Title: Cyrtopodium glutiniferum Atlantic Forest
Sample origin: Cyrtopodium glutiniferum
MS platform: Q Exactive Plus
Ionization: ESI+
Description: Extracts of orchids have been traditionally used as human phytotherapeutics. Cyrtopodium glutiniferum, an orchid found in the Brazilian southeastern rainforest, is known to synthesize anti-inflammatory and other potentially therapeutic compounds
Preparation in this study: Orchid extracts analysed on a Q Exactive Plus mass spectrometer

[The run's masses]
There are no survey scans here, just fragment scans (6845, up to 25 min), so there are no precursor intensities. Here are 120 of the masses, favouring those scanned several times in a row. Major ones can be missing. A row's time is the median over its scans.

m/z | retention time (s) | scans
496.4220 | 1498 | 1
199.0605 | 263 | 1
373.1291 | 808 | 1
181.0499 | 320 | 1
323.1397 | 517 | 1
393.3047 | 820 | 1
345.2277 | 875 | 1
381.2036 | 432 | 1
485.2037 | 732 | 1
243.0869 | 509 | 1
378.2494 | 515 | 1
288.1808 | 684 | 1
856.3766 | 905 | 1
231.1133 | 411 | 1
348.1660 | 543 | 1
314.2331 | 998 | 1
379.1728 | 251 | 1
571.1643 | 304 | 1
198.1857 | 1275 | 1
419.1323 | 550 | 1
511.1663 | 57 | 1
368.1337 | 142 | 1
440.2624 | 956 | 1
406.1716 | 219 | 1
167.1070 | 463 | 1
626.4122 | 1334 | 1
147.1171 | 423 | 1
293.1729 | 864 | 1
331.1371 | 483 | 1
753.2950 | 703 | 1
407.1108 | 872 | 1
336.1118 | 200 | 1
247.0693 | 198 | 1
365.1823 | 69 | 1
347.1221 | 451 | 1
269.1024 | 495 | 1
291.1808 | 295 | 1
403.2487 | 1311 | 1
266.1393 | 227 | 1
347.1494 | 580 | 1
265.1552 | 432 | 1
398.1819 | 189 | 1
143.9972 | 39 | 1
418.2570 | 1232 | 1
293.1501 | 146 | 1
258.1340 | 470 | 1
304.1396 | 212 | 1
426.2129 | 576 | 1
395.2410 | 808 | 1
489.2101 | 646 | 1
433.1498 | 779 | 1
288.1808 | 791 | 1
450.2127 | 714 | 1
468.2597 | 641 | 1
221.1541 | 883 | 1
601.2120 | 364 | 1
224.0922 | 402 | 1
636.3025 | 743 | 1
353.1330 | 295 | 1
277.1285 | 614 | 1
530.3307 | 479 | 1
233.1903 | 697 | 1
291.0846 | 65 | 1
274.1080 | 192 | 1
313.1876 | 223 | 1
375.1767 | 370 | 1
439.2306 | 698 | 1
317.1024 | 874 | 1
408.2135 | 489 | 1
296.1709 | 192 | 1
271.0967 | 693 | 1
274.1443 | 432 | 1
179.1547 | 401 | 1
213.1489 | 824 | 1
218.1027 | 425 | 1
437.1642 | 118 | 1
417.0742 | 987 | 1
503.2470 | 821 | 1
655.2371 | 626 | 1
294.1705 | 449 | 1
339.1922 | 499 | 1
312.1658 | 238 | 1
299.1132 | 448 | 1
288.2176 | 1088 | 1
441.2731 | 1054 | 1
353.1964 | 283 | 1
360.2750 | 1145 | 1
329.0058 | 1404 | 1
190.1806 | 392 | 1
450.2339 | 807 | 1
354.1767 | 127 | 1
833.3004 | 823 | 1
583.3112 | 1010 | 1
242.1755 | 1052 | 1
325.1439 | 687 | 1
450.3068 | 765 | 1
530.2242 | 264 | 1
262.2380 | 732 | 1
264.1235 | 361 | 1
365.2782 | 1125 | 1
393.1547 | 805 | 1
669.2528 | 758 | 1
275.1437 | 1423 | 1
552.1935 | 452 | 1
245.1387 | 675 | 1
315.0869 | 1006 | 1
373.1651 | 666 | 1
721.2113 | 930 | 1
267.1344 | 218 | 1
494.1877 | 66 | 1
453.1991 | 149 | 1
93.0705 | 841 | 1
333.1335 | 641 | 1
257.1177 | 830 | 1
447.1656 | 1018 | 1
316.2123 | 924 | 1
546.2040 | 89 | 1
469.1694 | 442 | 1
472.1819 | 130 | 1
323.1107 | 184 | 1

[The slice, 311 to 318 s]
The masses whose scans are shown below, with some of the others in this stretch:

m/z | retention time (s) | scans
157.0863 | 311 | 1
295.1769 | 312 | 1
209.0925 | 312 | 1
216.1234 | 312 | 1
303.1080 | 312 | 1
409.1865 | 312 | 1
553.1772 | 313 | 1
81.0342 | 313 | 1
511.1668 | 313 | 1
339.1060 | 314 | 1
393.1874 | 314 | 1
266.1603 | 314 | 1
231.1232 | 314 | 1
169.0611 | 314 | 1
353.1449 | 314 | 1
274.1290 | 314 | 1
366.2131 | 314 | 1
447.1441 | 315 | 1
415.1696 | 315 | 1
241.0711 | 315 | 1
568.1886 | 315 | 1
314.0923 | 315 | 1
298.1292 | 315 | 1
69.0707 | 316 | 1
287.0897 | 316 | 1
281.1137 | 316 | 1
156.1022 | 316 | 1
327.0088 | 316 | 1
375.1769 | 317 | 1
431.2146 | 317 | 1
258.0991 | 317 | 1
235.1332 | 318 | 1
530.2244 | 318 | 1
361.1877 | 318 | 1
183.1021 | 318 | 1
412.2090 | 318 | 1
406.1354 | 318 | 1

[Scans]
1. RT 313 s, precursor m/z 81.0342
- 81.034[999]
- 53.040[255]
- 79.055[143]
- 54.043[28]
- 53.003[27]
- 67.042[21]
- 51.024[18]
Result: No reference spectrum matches. Formula: undetermined. Precursor loses CO to 53.040, C2H4 to 53.003.

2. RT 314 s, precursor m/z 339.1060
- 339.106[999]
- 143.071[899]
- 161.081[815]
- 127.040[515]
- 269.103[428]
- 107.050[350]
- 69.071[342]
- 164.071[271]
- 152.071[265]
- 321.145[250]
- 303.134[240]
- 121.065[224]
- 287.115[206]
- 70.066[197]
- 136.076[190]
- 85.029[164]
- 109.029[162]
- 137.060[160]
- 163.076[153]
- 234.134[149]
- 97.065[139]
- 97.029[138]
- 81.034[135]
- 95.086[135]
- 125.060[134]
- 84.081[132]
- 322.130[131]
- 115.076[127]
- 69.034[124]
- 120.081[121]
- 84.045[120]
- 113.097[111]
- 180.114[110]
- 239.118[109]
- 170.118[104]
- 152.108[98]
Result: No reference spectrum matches. Formula: undetermined. Low-mass fragments fit 152.071 C8H10NO2+, 143.071 C7H11O3+, 127.040 C6H7O3+, 107.050 C7H7O+, 69.071 C5H9+.

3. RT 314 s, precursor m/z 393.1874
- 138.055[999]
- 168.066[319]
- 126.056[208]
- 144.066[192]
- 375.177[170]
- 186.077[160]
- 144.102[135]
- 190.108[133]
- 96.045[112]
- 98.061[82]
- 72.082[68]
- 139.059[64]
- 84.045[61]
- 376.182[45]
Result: C16H29N2O9+; most likely C16H28N2O9 as [M+H]+. No structure assigned.
Structure candidates for C16H28N2O9 [M+H]+, most likely first:
CC(=O)NC1C(O)OC(CO)C(O)C1OC(C)C(=O)NC(C(=O)O)C(C)C (in silico), p=0.10
CC(=O)NC(C=O)C(OC(C)C(=O)NC(C(=O)O)C(C)C)C(O)C(O)CO (in silico), p=0.03
something else, p=0.87

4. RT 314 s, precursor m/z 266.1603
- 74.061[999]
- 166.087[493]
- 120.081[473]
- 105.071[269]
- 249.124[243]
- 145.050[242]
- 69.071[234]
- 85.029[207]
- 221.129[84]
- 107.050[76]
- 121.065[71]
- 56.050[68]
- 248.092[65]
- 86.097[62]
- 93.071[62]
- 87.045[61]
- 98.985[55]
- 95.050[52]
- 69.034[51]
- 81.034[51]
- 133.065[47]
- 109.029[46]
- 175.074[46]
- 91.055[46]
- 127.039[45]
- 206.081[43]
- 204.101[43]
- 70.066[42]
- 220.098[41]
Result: Composition C11H24NO6+; not identified further.

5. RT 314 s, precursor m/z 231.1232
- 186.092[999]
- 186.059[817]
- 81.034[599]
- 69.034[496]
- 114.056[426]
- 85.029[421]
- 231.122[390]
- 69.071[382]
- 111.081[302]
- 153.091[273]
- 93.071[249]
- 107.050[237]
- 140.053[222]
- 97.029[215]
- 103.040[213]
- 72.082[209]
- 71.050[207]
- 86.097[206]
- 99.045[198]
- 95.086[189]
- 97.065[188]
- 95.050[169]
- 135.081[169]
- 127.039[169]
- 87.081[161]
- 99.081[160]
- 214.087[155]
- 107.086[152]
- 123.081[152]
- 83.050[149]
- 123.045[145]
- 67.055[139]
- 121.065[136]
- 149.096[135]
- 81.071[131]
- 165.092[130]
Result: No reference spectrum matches. Formula: undetermined. Precursor loses C5H8O4 to 99.081, C6H10O5 to 69.071. Low-mass fragments fit 111.081 C7H11O+, 93.071 C7H9+, 85.029 C4H5O2+, 81.034 C5H5O+, 69.071 C5H9+.

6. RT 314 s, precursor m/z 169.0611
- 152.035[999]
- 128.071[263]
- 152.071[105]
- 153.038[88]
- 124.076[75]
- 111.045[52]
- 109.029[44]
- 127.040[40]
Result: Composition C7H9N2O3+; not identified further.

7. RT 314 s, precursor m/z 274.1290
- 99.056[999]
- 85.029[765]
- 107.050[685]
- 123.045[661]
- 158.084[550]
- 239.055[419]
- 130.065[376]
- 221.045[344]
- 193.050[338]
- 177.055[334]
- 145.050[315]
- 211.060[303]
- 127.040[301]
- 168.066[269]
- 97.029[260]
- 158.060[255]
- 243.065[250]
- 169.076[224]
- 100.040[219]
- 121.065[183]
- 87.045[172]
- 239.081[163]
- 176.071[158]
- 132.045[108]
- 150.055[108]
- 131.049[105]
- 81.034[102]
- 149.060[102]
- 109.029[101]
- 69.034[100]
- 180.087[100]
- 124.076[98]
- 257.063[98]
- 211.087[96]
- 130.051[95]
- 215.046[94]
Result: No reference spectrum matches. Formula: undetermined. Low-mass fragments fit 127.040 C6H7O3+, 123.045 C7H7O2+, 107.050 C7H7O+, 99.056 C4H7N2O+, 85.029 C4H5O2+.

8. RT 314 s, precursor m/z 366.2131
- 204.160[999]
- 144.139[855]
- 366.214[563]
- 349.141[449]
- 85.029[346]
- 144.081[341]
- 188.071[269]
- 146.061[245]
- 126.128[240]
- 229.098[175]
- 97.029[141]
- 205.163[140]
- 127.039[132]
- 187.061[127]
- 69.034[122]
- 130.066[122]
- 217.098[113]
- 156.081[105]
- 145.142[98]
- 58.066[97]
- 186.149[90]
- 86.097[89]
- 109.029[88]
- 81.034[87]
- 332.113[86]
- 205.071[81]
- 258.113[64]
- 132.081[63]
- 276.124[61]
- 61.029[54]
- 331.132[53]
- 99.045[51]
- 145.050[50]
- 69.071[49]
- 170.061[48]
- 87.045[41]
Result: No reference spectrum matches. Formula: undetermined. Precursor loses C6H10O5 to 204.160. Low-mass fragments fit 144.139 C8H18NO+, 144.081 C10H10N+, 126.128 C8H16N+, 97.029 C5H5O2+, 85.029 C4H5O2+.

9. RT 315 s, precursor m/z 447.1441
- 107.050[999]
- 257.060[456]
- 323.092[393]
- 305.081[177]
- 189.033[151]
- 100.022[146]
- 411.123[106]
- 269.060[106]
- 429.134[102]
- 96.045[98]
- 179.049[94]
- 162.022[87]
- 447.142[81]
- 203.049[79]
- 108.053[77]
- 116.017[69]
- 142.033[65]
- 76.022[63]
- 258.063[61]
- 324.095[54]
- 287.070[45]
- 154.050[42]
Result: C18H27N2O9S+; most likely C18H26N2O9S as [M+H]+. No structure assigned.

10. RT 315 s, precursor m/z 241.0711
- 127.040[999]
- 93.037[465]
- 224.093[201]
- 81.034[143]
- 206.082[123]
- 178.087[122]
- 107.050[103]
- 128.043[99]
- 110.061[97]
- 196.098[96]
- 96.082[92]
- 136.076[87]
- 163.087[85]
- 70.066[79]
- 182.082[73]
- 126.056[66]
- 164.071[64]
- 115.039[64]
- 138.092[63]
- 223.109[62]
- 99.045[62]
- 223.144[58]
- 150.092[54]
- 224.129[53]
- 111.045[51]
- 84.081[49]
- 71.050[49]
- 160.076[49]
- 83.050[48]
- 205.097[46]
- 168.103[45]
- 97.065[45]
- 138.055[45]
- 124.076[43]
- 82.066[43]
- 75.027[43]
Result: Tentatively Eucomic acid, O=C(O)CC(O)(Cc1ccc(O)cc1)C(=O)O (C11H12O6, [M+H]+). A better scan would help confirm this.
Structure candidates for C11H12O6 [M+H]+, most likely first:
Eucomic acid, O=C(O)CC(O)(Cc1ccc(O)cc1)C(=O)O, p=0.58
2-hydroxy-2-[2-(4-hydroxyphenyl)ethyl]propanedioic acid, O=C(O)C(O)(CCc1ccc(O)cc1)C(=O)O, p=0.04
O=C(O)C(Cc1ccc(O)c(CO)c1)C(=O)O, p=0.03
something else, p=0.35

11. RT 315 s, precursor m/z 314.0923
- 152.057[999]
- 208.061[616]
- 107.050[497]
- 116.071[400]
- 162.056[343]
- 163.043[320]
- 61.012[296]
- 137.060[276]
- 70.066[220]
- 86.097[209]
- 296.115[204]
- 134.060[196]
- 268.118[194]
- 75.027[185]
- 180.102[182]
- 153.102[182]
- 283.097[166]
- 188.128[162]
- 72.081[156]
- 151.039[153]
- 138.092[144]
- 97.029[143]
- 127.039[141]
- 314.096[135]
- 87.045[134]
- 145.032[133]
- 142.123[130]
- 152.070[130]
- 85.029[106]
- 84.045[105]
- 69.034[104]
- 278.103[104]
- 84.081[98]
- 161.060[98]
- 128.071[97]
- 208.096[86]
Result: C11H16N5O4S+; most likely C11H15N5O4S as [M+H]+. No structure assigned.
Structure candidates for C11H15N5O4S [M+H]+, most likely first:
CSCC1OC(n2cnc3c(=O)[nH]c(N)nc32)C(O)C1O, p=0.11
something else, p=0.89

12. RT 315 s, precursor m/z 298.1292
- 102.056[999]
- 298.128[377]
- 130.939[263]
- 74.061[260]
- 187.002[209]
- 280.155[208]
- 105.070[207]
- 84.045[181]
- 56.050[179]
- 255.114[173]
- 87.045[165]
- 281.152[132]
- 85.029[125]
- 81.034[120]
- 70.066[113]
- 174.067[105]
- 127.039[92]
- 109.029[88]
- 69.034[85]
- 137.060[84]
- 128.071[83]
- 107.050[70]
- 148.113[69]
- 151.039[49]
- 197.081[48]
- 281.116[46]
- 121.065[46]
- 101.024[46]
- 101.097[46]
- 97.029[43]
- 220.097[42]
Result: Ion formula probably C14H20NO6+.

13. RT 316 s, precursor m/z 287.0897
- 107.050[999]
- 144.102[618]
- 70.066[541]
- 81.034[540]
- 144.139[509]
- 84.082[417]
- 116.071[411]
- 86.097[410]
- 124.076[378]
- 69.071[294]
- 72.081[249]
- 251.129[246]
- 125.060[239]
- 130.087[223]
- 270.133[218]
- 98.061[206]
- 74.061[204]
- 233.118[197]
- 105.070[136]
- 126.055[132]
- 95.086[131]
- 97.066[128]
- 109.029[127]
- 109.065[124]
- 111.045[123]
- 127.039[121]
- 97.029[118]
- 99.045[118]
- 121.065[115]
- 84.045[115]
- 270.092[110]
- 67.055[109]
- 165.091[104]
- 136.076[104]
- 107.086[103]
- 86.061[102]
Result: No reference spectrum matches. Formula: undetermined. Low-mass fragments fit 144.102 C7H14NO2+, 107.050 C7H7O+, 84.082 C5H10N+, 81.034 C5H5O+, 70.066 C4H8N+. Commonly read as 84.082 (lysine or pipecolate immonium), 70.066 (proline immonium), though other structures fit.

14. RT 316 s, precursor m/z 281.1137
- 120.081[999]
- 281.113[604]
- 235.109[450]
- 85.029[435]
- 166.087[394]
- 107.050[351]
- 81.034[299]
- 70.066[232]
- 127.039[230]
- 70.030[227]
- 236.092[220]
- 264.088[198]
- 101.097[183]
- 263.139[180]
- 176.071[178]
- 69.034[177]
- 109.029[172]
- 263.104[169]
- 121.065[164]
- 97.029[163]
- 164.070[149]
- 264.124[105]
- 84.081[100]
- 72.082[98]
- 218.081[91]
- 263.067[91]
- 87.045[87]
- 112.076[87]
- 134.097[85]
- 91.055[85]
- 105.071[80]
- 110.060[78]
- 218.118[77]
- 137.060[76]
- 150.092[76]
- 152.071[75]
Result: [M+H]+ of C13H16N2O5; probably Asp-Phe, NC(CC(=O)O)C(=O)NC(Cc1ccccc1)C(=O)O or a near isomer.
Structure candidates for C13H16N2O5 [M+H]+, most likely first:
Asp-Phe, NC(CC(=O)O)C(=O)NC(Cc1ccccc1)C(=O)O, p=0.44
beta-aspartyl-phenylalanine, NC(CC(=O)NC(Cc1ccccc1)C(=O)O)C(=O)O, p=0.09
H-phe-asp-oh, NC(Cc1ccccc1)C(=O)NC(CC(=O)O)C(=O)O, p=0.09
something else, p=0.38

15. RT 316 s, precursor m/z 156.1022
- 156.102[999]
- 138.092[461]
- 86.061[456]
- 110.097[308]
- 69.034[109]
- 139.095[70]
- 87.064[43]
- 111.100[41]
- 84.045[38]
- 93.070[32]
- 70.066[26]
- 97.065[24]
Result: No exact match. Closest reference: 5-aminolevulinic acid, NCC(=O)CCC(=O)O ([M+H-H2O]+ 114.0550), shifted by +42.0470 (+C3H6). 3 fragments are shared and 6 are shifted. That gives C8H14NO2+. The scaffold is a hypothesis.

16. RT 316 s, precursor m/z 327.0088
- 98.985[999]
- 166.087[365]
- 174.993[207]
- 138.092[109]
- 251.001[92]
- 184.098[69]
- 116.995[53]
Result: Ion formula probably C9H19Cl3O4P+.

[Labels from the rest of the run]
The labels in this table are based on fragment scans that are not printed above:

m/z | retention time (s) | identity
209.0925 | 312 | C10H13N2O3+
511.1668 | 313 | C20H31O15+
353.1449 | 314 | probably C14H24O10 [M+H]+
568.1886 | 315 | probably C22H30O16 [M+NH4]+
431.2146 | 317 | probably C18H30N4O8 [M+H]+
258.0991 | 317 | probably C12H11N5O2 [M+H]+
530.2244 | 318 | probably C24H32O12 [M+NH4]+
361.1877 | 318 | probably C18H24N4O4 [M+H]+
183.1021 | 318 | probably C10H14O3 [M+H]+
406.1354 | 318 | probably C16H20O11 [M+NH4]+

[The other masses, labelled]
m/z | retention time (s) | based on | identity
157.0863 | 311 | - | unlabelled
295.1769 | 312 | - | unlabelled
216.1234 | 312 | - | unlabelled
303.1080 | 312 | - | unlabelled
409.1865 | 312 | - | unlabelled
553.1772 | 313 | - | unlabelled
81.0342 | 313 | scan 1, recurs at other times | unlabelled (perhaps background, or a peak's tail)
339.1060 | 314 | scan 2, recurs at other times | unlabelled (perhaps background, or a peak's tail)
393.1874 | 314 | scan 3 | probably C16H28N2O9 [M+H]+
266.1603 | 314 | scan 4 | C11H24NO6+
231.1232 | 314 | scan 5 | unlabelled
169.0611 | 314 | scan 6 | C7H9N2O3+
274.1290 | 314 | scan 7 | unlabelled
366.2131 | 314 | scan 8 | unlabelled
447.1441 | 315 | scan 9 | probably C18H26N2O9S [M+H]+
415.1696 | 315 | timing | probably [M+Na]+ of the molecule that gives 393.1874 (C16H28N2O9)
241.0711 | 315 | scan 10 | tentatively Eucomic acid, C11H12O6 [M+H]+
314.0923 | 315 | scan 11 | probably C11H15N5O4S [M+H]+
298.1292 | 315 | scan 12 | tentatively C14H20NO6+
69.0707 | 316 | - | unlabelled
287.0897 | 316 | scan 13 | unlabelled
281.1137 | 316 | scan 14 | likely Asp-Phe or an isomer, C13H16N2O5 [M+H]+
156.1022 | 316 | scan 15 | C8H14NO2+
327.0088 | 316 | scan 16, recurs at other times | tentatively C9H19Cl3O4P+ (perhaps background, or a peak's tail)
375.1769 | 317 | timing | probably [M+H-H2O]+ of the molecule that gives 393.1874 (C16H28N2O9)
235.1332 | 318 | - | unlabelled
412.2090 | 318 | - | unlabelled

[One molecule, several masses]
- At 314 s, 3 masses probably come from one molecule, C16H28N2O9: 393.1874 [M+H]+, 415.1696 [M+Na]+ and 375.1769 [M+H-H2O]+.